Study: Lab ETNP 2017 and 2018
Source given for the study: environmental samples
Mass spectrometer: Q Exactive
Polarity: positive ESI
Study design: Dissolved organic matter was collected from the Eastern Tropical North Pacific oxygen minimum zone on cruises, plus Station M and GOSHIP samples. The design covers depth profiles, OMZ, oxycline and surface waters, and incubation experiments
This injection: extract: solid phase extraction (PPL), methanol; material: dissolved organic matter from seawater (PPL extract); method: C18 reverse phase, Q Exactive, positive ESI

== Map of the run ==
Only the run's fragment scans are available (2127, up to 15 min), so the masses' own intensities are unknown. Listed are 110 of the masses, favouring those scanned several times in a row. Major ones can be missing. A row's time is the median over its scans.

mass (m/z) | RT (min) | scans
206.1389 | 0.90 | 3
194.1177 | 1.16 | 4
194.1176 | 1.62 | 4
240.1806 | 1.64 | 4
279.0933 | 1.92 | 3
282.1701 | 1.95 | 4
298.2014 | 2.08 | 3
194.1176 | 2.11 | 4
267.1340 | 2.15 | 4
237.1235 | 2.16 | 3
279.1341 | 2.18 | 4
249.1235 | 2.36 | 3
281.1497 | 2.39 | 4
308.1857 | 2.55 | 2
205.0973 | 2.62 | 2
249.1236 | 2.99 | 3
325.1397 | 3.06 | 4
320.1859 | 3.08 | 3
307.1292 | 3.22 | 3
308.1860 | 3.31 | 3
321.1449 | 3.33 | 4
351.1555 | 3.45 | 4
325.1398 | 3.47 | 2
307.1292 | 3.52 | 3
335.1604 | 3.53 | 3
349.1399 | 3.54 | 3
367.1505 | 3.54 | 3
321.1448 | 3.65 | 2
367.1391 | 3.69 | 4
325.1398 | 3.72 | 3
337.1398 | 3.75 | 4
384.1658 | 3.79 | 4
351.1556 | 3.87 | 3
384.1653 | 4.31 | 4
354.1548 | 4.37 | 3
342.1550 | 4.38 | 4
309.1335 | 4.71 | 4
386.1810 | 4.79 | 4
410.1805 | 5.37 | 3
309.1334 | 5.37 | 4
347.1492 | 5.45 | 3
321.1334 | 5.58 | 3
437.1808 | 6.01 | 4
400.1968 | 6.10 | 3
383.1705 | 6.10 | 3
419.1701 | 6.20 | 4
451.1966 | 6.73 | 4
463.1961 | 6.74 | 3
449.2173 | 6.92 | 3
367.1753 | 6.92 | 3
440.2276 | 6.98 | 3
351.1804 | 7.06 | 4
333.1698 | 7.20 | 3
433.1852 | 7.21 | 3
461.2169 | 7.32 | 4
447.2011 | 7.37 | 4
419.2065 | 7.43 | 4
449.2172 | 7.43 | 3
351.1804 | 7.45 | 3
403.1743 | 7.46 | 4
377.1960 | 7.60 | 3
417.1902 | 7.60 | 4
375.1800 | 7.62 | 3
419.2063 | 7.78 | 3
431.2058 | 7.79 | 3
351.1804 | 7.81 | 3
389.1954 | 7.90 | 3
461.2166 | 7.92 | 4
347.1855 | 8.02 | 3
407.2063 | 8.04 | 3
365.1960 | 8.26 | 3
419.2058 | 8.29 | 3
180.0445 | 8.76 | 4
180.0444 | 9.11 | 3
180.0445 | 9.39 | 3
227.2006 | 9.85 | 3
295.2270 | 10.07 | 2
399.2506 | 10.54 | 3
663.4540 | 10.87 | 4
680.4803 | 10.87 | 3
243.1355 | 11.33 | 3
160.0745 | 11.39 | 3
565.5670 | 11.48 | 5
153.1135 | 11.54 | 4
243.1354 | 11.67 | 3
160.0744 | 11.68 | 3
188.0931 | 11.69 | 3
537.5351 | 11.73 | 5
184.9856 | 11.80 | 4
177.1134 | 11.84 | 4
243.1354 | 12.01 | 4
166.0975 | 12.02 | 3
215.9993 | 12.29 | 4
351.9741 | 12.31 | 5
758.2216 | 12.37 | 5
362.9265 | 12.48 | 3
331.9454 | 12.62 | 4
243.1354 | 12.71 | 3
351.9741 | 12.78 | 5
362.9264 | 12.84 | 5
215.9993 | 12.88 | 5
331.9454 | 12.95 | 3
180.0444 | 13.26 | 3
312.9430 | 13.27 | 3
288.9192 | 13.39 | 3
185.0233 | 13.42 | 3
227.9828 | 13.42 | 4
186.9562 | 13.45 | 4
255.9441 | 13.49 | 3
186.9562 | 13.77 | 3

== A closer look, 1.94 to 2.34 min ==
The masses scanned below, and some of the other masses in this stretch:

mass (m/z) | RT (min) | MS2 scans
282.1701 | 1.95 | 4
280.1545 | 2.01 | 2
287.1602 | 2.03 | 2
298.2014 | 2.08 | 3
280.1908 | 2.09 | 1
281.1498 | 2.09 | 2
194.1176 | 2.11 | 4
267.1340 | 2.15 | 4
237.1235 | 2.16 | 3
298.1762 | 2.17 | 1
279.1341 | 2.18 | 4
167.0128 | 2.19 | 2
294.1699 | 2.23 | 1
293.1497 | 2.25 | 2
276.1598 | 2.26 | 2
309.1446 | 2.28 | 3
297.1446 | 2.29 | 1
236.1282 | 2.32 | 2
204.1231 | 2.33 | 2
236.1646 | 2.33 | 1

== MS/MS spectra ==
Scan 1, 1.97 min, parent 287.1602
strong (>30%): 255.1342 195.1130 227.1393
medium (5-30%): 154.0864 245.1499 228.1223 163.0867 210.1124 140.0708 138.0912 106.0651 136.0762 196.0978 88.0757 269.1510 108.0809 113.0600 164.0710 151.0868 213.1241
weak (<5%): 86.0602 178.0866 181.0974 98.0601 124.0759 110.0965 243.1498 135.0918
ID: The ion is C13H23N2O5+. Estimated probability 0.98.
Peak assignments: 86.0602: C4H8NO+; 88.0757: C4H10NO+; 98.0601: C5H8NO+; 106.0651: C7H8N+; 108.0809: C7H10N+; 110.0965: C7H12N+; 113.0600: C6H9O2+; 124.0759: C7H10NO+; 136.0762: C8H10NO+; 138.0912: C8H12NO+; 140.0708: C7H10NO2+; 151.0868: C8H11N2O+; 154.0864: C8H12NO2+; 178.0866: C10H12NO2+; 181.0974: C9H13N2O2+; 195.1130: C10H15N2O2+ loss of C3H8O3; 196.0978: C10H14NO3+ loss of C3H9NO2; 210.1124: C11H16NO3+ loss of C2H7NO2; 213.1241: C10H17N2O3+ loss of C3H6O2; 227.1393: C11H19N2O3+ loss of C2H4O2; 228.1223: C11H18NO4+ loss of C2H5NO; 245.1499: C11H21N2O4+ loss of C2H2O; 255.1342: C12H19N2O4+ loss of CH4O

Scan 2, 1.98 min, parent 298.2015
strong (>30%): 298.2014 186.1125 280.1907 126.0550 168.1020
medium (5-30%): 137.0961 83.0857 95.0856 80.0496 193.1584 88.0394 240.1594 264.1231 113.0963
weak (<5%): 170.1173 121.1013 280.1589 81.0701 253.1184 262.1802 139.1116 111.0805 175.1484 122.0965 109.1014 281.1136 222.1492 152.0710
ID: The ion is C16H28NO4+. Estimated probability 1.00.
Peak assignments: 80.0496: C5H6N+; 81.0701: C6H9+; 83.0857: C6H11+; 88.0394: C3H6NO2+; 95.0856: C7H11+; 111.0805: C7H11O+; 113.0963: C7H13O+; 121.1013: C9H13+; 126.0550: C6H8NO2+; 137.0961: C9H13O+; 139.1116: C9H15O+; 168.1020: C9H14NO2+; 170.1173: C9H16NO2+; 175.1484: C13H19+; 186.1125: C9H16NO3+; 193.1584: C13H21O+; 240.1594: C13H22NO3+ loss of C3H6O; 262.1802: C16H24NO2+ loss of 2 H2O; 280.1907: C16H26NO3+ loss of H2O; 298.2014: precursor

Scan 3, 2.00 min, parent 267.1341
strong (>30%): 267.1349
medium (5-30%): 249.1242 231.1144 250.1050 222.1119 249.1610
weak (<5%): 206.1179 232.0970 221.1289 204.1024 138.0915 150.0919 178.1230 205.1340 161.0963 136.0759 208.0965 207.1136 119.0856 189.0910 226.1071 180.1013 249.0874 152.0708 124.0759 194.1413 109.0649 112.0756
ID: The ion is C13H19N2O4+. Estimated probability 0.95.
Peak assignments: 109.0649: C7H9O+; 112.0756: C6H10NO+; 119.0856: C9H11+; 124.0759: C7H10NO+; 136.0759: C8H10NO+; 138.0915: C8H12NO+; 150.0919: C9H12NO+; 152.0708: C8H10NO2+; 161.0963: C11H13O+; 178.1230: C11H16NO+ loss of C2H3NO3; 180.1013: C10H14NO2+ loss of C3H5NO2; 189.0910: C12H13O2+ loss of CH6N2O2; 204.1024: C12H14NO2+ loss of CH5NO2; 205.1340: C12H17N2O+ loss of CH2O3; 206.1179: C12H16NO2+ loss of CH3NO2; 207.1136: C11H15N2O2+ loss of C2H4O2; 208.0965: C11H14NO3+ loss of C2H5NO; 221.1289: C12H17N2O2+ loss of CH2O2; 222.1119: C12H16NO3+ loss of CH3NO; 226.1071: C11H16NO4+ loss of C2H3N; 232.0970: C13H14NO3+ loss of H2O + NH3; 249.1242: C13H17N2O3+ loss of H2O; 267.1349: precursor

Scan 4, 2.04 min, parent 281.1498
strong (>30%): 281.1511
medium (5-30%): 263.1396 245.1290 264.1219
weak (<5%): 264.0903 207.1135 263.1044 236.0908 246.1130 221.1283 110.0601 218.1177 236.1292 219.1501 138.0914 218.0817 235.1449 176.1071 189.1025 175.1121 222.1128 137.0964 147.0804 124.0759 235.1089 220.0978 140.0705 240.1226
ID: The ion is C14H21N2O4+. Estimated probability 0.99.
Chance of each structure for C14H20N2O4 [M+H]+: NCCCC(NC(Cc1ccccc1)C(=O)O)C(=O)O: 0.15; 2,5-bis(propylamino)terephthalic acid, CCCNc1cc(C(=O)O)c(NCCC)cc1C(=O)O: 0.09; none of these: 0.76
Peak assignments: 110.0601: C6H8NO+; 124.0759: C7H10NO+; 137.0964: C9H13O+; 138.0914: C8H12NO+; 140.0705: C7H10NO2+; 147.0804: C10H11O+; 175.1121: C12H15O+; 176.1071: C11H14NO+; 189.1025: C11H13N2O+ loss of C3H8O3; 207.1135: C11H15N2O2+ loss of C3H6O2; 218.0817: C12H12NO3+; 218.1177: C13H16NO2+ loss of CH5NO2; 219.1501: C13H19N2O+ loss of CH2O3; 220.0978: C12H14NO3+ loss of C2H7NO; 221.1283: C12H17N2O2+ loss of C2H4O2; 222.1128: C12H16NO3+ loss of C2H5NO; 235.1449: C13H19N2O2+ loss of CH2O2; 236.1292: C13H18NO3+ loss of CH3NO; 240.1226: C12H18NO4+ loss of C2H3N; 245.1290: C14H17N2O2+ loss of 2 H2O; 246.1130: C14H16NO3+ loss of H2O + NH3; 263.1396: C14H19N2O3+ loss of H2O; 281.1511: precursor

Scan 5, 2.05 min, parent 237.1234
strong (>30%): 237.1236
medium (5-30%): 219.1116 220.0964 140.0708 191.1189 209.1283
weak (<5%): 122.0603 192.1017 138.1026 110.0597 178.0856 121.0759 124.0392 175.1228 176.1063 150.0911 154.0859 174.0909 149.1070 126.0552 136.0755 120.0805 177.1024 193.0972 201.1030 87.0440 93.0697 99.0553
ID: The ion is C12H17N2O3+. Estimated probability 0.99.
Peak assignments: 87.0440: C4H7O2+; 93.0697: C7H9+; 99.0553: C4H7N2O+; 110.0597: C6H8NO+; 120.0805: C8H10N+; 121.0759: C7H9N2+; 122.0603: C7H8NO+; 124.0392: C6H6NO2+; 126.0552: C6H8NO2+; 136.0755: C8H10NO+; 140.0708: C7H10NO2+ loss of C5H7NO; 149.1070: C9H13N2+ loss of C3H4O3; 150.0911: C9H12NO+ loss of C3H5NO2; 154.0859: C8H12NO2+ loss of C4H5NO; 174.0909: C11H12NO+ loss of CH5NO2; 175.1228: C11H15N2+ loss of CH2O3; 176.1063: C11H14NO+ loss of CH3NO2; 177.1024: C10H13N2O+ loss of C2H4O2; 178.0856: C10H12NO2+ loss of C2H5NO; 191.1189: C11H15N2O+ loss of CH2O2; 192.1017: C11H14NO2+ loss of CH3NO; 193.0972: C10H13N2O2+ loss of C2H4O; 201.1030: C12H13N2O+ loss of 2 H2O; 209.1283: C11H17N2O2+ loss of CO; 220.0964: C12H14NO3+ loss of NH3; 237.1236: precursor

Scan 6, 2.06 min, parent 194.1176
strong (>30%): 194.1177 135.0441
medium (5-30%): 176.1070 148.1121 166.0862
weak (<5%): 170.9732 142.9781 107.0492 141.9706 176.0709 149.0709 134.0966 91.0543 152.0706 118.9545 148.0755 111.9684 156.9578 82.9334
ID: Likely formula C11H15NO2 ([M+H]+, ion C11H16NO2+). Estimated probability 0.85.
Chance of each structure for C11H15NO2 [M+H]+: 2-phenyl-2-(propylamino)acetic acid, CCCNC(C(=O)O)c1ccccc1: 0.14; 2-phenyl-2-(trimethylazaniumyl)acetate, C[N+](C)(C)C(C(=O)[O-])c1ccccc1: 0.07; none of these: 0.79
Peak assignments: 107.0492: C7H7O+ loss of C4H9NO; 135.0441: C8H7O2+ loss of C3H9N; 148.1121: C10H14N+ loss of CH2O2; 166.0862: C9H12NO2+ loss of C2H4; 176.1070: C11H14NO+ loss of H2O; 194.1177: precursor

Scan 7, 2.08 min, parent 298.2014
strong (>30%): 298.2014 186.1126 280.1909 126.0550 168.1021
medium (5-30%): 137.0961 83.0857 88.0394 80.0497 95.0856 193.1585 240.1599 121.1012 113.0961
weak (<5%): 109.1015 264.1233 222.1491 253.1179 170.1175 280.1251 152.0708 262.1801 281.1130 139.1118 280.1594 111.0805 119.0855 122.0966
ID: The ion is C16H28NO4+. Estimated probability 1.00.
Peak assignments: 80.0497: C5H6N+; 83.0857: C6H11+; 88.0394: C3H6NO2+; 95.0856: C7H11+; 109.1015: C8H13+; 113.0961: C7H13O+; 121.1012: C9H13+; 126.0550: C6H8NO2+; 137.0961: C9H13O+; 168.1021: C9H14NO2+; 186.1126: C9H16NO3+; 193.1585: C13H21O+; 222.1491: C13H20NO2+ loss of C3H8O2; 240.1599: C13H22NO3+ loss of C3H6O; 280.1909: C16H26NO3+ loss of H2O; 298.2014: precursor

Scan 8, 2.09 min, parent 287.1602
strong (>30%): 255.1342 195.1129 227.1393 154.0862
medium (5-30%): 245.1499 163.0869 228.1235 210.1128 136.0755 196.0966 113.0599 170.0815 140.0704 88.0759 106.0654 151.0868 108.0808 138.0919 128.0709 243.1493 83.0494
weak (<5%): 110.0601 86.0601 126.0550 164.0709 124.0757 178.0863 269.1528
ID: The ion is C13H23N2O5+. Estimated probability 0.98.
Peak assignments: 83.0494: C5H7O+; 86.0601: C4H8NO+; 88.0759: C4H10NO+; 106.0654: C7H8N+; 108.0808: C7H10N+; 110.0601: C6H8NO+; 113.0599: C6H9O2+; 124.0757: C7H10NO+; 126.0550: C6H8NO2+; 128.0709: C6H10NO2+; 136.0755: C8H10NO+; 138.0919: C8H12NO+; 140.0704: C7H10NO2+; 151.0868: C8H11N2O+; 154.0862: C8H12NO2+; 170.0815: C8H12NO3+; 178.0863: C10H12NO2+; 195.1129: C10H15N2O2+ loss of C3H8O3; 196.0966: C10H14NO3+ loss of C3H9NO2; 210.1128: C11H16NO3+ loss of C2H7NO2; 227.1393: C11H19N2O3+ loss of C2H4O2; 228.1235: C11H18NO4+ loss of C2H5NO; 245.1499: C11H21N2O4+ loss of C2H2O; 255.1342: C12H19N2O4+ loss of CH4O

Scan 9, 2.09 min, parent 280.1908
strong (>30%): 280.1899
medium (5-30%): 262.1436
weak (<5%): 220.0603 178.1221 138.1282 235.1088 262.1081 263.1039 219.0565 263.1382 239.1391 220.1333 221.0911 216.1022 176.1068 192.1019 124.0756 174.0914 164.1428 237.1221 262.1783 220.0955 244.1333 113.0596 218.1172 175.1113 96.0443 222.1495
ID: Best ion formula, uncertain: C16H26NO3+.

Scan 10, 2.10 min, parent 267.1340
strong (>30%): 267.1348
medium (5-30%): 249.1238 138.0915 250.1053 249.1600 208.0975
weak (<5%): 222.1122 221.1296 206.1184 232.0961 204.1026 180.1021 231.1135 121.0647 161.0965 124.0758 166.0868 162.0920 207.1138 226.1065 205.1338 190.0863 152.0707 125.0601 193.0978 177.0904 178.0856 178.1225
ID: The ion is C13H19N2O4+. Estimated probability 0.97.
Peak assignments: 121.0647: C8H9O+; 124.0758: C7H10NO+; 125.0601: C7H9O2+; 138.0915: C8H12NO+; 152.0707: C8H10NO2+; 161.0965: C11H13O+; 162.0920: C10H12NO+; 166.0868: C9H12NO2+; 177.0904: C11H13O2+ loss of C2H6N2O2; 178.0856: C10H12NO2+ loss of C3H7NO2; 178.1225: C11H16NO+ loss of C2H3NO3; 180.1021: C10H14NO2+ loss of C3H5NO2; 190.0863: C11H12NO2+ loss of C2H7NO2; 193.0978: C10H13N2O2+ loss of C3H6O2; 204.1026: C12H14NO2+ loss of CH5NO2; 205.1338: C12H17N2O+ loss of CH2O3; 206.1184: C12H16NO2+ loss of CH3NO2; 207.1138: C11H15N2O2+ loss of C2H4O2; 208.0975: C11H14NO3+ loss of C2H5NO; 221.1296: C12H17N2O2+ loss of CH2O2; 222.1122: C12H16NO3+ loss of CH3NO; 231.1135: C13H15N2O2+ loss of 2 H2O; 232.0961: C13H14NO3+ loss of H2O + NH3; 249.1238: C13H17N2O3+ loss of H2O; 267.1348: precursor

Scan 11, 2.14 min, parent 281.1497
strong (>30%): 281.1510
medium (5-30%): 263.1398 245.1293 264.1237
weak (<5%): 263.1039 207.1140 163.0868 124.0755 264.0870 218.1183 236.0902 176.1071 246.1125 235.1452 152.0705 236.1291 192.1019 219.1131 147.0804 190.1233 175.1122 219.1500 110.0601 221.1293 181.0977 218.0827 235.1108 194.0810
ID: Best ion formula, uncertain: C14H21N2O4+. Estimated probability 0.89.
Peak assignments: 110.0601: C6H8NO+; 124.0755: C7H10NO+; 147.0804: C10H11O+; 152.0705: C8H10NO2+; 163.0868: C9H11N2O+; 175.1122: C12H15O+; 176.1071: C11H14NO+; 181.0977: C9H13N2O2+; 190.1233: C12H16NO+ loss of C2H5NO3; 192.1019: C11H14NO2+ loss of C3H7NO2; 194.0810: C10H12NO3+ loss of C4H9NO; 218.1183: C13H16NO2+ loss of CH5NO2; 219.1131: C12H15N2O2+ loss of C2H6O2; 219.1500: C13H19N2O+ loss of CH2O3; 221.1293: C12H17N2O2+ loss of C2H4O2; 235.1452: C13H19N2O2+ loss of CH2O2; 236.1291: C13H18NO3+ loss of CH3NO; 245.1293: C14H17N2O2+ loss of 2 H2O; 246.1125: C14H16NO3+ loss of H2O + NH3; 263.1398: C14H19N2O3+ loss of H2O; 264.1237: C14H18NO4+ loss of NH3; 281.1510: precursor

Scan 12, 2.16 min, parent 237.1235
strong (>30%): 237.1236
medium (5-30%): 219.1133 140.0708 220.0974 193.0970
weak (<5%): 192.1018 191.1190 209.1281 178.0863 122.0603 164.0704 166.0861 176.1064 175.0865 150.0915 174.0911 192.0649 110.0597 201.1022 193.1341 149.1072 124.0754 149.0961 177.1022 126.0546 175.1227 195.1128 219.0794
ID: The ion is C12H17N2O3+. Estimated probability 0.99.
Peak assignments: 110.0597: C6H8NO+; 122.0603: C7H8NO+; 124.0754: C7H10NO+; 126.0546: C6H8NO2+; 140.0708: C7H10NO2+ loss of C5H7NO; 149.0961: C10H13O+ loss of C2H4N2O2; 149.1072: C9H13N2+ loss of C3H4O3; 150.0915: C9H12NO+ loss of C3H5NO2; 164.0704: C9H10NO2+ loss of C3H7NO; 166.0861: C9H12NO2+ loss of C3H5NO; 174.0911: C11H12NO+ loss of CH5NO2; 175.0865: C10H11N2O+ loss of C2H6O2; 175.1227: C11H15N2+ loss of CH2O3; 176.1064: C11H14NO+ loss of CH3NO2; 177.1022: C10H13N2O+ loss of C2H4O2; 178.0863: C10H12NO2+ loss of C2H5NO; 191.1190: C11H15N2O+ loss of CH2O2; 192.0649: C10H10NO3+ loss of C2H7N; 192.1018: C11H14NO2+ loss of CH3NO; 193.0970: C10H13N2O2+ loss of C2H4O; 193.1341: C11H17N2O+ loss of CO2; 195.1128: C10H15N2O2+ loss of C2H2O; 201.1022: C12H13N2O+ loss of 2 H2O; 209.1281: C11H17N2O2+ loss of CO; 219.1133: C12H15N2O2+ loss of H2O; 220.0974: C12H14NO3+ loss of NH3; 237.1236: precursor

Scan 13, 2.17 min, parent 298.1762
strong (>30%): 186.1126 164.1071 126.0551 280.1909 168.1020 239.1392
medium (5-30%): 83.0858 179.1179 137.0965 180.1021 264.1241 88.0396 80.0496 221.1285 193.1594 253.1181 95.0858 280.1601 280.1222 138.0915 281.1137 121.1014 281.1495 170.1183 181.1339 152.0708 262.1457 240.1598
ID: Best ion formula, uncertain: C14H24N3O4+. Estimated probability 0.59.
Peak assignments: 80.0496: C5H6N+; 83.0858: C6H11+; 88.0396: C3H6NO2+; 95.0858: C7H11+; 121.1014: C9H13+; 126.0551: C6H8NO2+; 137.0965: C9H13O+; 138.0915: C8H12NO+; 152.0708: C8H10NO2+; 164.1071: C10H14NO+; 168.1020: C9H14NO2+; 170.1183: C9H16NO2+; 179.1179: C10H15N2O+; 180.1021: C10H14NO2+; 181.1339: C10H17N2O+; 186.1126: C9H16NO3+; 193.1594: C13H21O+; 221.1285: C12H17N2O2+ loss of C2H7NO2; 239.1392: C12H19N2O3+ loss of C2H5NO; 240.1598: C13H22NO3+ loss of CH2N2O; 253.1181: C12H17N2O4+ loss of C2H7N; 281.1495: C14H21N2O4+ loss of NH3

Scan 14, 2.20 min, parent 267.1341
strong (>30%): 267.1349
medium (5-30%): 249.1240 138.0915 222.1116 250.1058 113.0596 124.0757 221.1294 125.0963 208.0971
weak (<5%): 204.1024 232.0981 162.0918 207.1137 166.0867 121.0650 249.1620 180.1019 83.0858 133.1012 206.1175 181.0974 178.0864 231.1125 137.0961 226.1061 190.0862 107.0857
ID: The ion is C13H19N2O4+. Estimated probability 0.97.
Peak assignments: 83.0858: C6H11+; 107.0857: C8H11+; 113.0596: C6H9O2+; 121.0650: C8H9O+; 124.0757: C7H10NO+; 125.0963: C8H13O+; 133.1012: C10H13+; 137.0961: C9H13O+; 138.0915: C8H12NO+; 162.0918: C10H12NO+; 166.0867: C9H12NO2+; 178.0864: C10H12NO2+ loss of C3H7NO2; 180.1019: C10H14NO2+ loss of C3H5NO2; 181.0974: C9H13N2O2+ loss of C4H6O2; 190.0862: C11H12NO2+ loss of C2H7NO2; 204.1024: C12H14NO2+ loss of CH5NO2; 206.1175: C12H16NO2+ loss of CH3NO2; 207.1137: C11H15N2O2+ loss of C2H4O2; 208.0971: C11H14NO3+ loss of C2H5NO; 221.1294: C12H17N2O2+ loss of CH2O2; 231.1125: C13H15N2O2+ loss of 2 H2O; 249.1240: C13H17N2O3+ loss of H2O; 267.1349: precursor

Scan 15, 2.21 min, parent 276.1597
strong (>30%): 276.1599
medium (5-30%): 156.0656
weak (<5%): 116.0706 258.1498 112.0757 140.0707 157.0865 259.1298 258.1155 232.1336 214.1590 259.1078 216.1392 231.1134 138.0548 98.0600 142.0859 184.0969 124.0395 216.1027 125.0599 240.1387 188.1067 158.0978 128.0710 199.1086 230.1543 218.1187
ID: Likely formula C16H21NO3 ([M+H]+, ion C16H22NO3+). Estimated probability 0.73.
Peak assignments: 98.0600: C5H8NO+; 112.0757: C6H10NO+; 116.0706: C5H10NO2+; 138.0548: C7H8NO2+; 140.0707: C7H10NO2+; 142.0859: C7H12NO2+; 156.0656: C7H10NO3+; 157.0865: C8H13O3+; 184.0969: C9H14NO3+ loss of C7H8; 214.1590: C15H20N+ loss of CH2O3; 216.1392: C14H18NO+ loss of C2H4O2; 232.1336: C14H18NO2+ loss of C2H4O; 258.1498: C16H20NO2+ loss of H2O; 276.1599: precursor

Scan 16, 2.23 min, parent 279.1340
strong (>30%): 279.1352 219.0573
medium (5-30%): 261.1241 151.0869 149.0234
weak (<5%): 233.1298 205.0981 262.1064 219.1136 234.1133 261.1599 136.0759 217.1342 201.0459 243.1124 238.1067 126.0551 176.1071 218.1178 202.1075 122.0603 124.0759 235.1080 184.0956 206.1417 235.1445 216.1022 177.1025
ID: The ion is C14H19N2O4+. A better scan would help confirm this.

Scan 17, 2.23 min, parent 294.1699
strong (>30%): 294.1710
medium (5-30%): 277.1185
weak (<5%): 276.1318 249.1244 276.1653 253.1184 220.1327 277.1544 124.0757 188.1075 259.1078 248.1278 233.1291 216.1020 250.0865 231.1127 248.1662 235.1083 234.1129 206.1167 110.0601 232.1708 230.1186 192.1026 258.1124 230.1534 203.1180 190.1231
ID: Best ion formula, uncertain: C16H24NO4+.

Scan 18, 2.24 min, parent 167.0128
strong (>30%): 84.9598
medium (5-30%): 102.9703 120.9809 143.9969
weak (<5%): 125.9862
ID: Likely inorganic or metal-containing ion. Estimated probability 0.80.

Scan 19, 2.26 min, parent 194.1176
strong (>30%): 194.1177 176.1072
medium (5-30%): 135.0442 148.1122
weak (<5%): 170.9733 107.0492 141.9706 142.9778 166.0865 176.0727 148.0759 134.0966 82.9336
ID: Likely formula C11H15NO2 ([M+H]+, ion C11H16NO2+). Estimated probability 0.84.
Chance of each structure for C11H15NO2 [M+H]+: 2-phenyl-2-(propylamino)acetic acid, CCCNC(C(=O)O)c1ccccc1: 0.13; 2-phenyl-2-(trimethylazaniumyl)acetate, C[N+](C)(C)C(C(=O)[O-])c1ccccc1: 0.07; none of these: 0.80
Peak assignments: 107.0492: C7H7O+ loss of C4H9NO; 135.0442: C8H7O2+ loss of C3H9N; 148.1122: C10H14N+ loss of CH2O2; 176.1072: C11H14NO+ loss of H2O; 194.1177: precursor

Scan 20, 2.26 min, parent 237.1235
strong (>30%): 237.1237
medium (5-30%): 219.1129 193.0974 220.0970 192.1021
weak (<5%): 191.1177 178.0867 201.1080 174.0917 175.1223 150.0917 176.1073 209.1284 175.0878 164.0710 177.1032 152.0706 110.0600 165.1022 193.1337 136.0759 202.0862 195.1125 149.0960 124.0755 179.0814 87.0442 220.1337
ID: The ion is C12H17N2O3+. Estimated probability 0.99.
Peak assignments: 87.0442: C4H7O2+; 110.0600: C6H8NO+; 124.0755: C7H10NO+; 136.0759: C8H10NO+; 149.0960: C10H13O+ loss of C2H4N2O2; 150.0917: C9H12NO+ loss of C3H5NO2; 152.0706: C8H10NO2+ loss of C4H7NO; 164.0710: C9H10NO2+ loss of C3H7NO; 165.1022: C9H13N2O+ loss of C3H4O2; 174.0917: C11H12NO+ loss of CH5NO2; 175.1223: C11H15N2+ loss of CH2O3; 176.1073: C11H14NO+ loss of CH3NO2; 177.1032: C10H13N2O+ loss of C2H4O2; 178.0867: C10H12NO2+ loss of C2H5NO; 179.0814: C9H11N2O2+ loss of C3H6O; 191.1177: C11H15N2O+ loss of CH2O2; 192.1021: C11H14NO2+ loss of CH3NO; 193.0974: C10H13N2O2+ loss of C2H4O; 193.1337: C11H17N2O+ loss of CO2; 195.1125: C10H15N2O2+ loss of C2H2O; 202.0862: C12H12NO2+ loss of H2O + NH3; 209.1284: C11H17N2O2+ loss of CO; 219.1129: C12H15N2O2+ loss of H2O; 220.0970: C12H14NO3+ loss of NH3; 237.1237: precursor

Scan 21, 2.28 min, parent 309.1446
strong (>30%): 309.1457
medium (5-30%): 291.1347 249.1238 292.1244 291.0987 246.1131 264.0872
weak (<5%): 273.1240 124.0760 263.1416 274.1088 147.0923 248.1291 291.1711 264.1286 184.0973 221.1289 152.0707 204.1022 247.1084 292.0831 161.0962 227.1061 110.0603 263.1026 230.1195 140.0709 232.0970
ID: The ion is C15H21N2O5+. Estimated probability 0.99.
Peak assignments: 110.0603: C6H8NO+; 124.0760: C7H10NO+; 140.0709: C7H10NO2+; 147.0923: C9H11N2+; 152.0707: C8H10NO2+; 161.0962: C11H13O+; 184.0973: C9H14NO3+; 204.1022: C12H14NO2+; 221.1289: C12H17N2O2+ loss of C3H4O3; 232.0970: C13H14NO3+ loss of C2H7NO2; 246.1131: C14H16NO3+ loss of CH5NO2; 247.1084: C13H15N2O3+ loss of C2H6O2; 248.1291: C14H18NO3+ loss of CH3NO2; 249.1238: C13H17N2O3+ loss of C2H4O2; 263.1026: C13H15N2O4+ loss of C2H6O; 264.0872: C13H14NO5+ loss of C2H7N; 273.1240: C15H17N2O3+ loss of 2 H2O; 291.1347: C15H19N2O4+ loss of H2O; 309.1457: precursor

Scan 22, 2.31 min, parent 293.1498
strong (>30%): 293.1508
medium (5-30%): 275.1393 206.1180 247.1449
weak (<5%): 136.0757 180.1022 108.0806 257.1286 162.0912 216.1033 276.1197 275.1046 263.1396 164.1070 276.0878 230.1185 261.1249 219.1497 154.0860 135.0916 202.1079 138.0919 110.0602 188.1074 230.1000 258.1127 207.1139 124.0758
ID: The ion is C15H21N2O4+. Estimated probability 0.99.
Peak assignments: 108.0806: C7H10N+; 110.0602: C6H8NO+; 124.0758: C7H10NO+; 135.0916: C8H11N2+; 136.0757: C8H10NO+; 138.0919: C8H12NO+; 154.0860: C8H12NO2+; 162.0912: C10H12NO+; 164.1070: C10H14NO+; 180.1022: C10H14NO2+; 188.1074: C12H14NO+; 202.1079: C9H16NO4+ loss of C6H5N; 206.1180: C12H16NO2+ loss of C3H5NO2; 207.1139: C11H15N2O2+ loss of C4H6O2; 219.1497: C13H19N2O+ loss of C2H2O3; 230.1185: C14H16NO2+ loss of CH5NO2; 247.1449: C14H19N2O2+ loss of CH2O2; 257.1286: C15H17N2O2+ loss of 2 H2O; 258.1127: C15H16NO3+ loss of H2O + NH3; 263.1396: C14H19N2O3+ loss of CH2O; 275.1393: C15H19N2O3+ loss of H2O; 293.1508: precursor

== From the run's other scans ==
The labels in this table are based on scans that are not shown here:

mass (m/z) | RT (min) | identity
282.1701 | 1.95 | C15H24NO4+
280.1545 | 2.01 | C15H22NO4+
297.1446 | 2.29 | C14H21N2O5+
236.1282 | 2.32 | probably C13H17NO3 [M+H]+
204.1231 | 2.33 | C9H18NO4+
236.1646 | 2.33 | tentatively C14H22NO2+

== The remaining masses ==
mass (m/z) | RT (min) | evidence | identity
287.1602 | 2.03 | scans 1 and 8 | C13H23N2O5+
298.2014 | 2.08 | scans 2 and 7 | C16H28NO4+
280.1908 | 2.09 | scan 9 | tentatively C16H26NO3+
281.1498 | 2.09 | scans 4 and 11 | C14H21N2O4+
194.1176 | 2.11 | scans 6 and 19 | probably C11H15NO2 [M+H]+
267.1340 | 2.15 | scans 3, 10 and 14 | C13H19N2O4+
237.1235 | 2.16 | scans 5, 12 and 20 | C12H17N2O3+
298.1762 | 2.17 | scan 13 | tentatively C14H24N3O4+
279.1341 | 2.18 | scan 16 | probably C14H19N2O4+
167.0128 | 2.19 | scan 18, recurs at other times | probably an inorganic or metal-containing ion (perhaps background, or a peak's tail)
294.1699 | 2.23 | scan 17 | tentatively C16H24NO4+
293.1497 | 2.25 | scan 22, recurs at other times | C15H21N2O4+ (perhaps background, or a peak's tail)
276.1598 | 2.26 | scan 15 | probably C16H21NO3 [M+H]+
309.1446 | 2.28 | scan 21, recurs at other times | C15H21N2O5+ (perhaps background, or a peak's tail)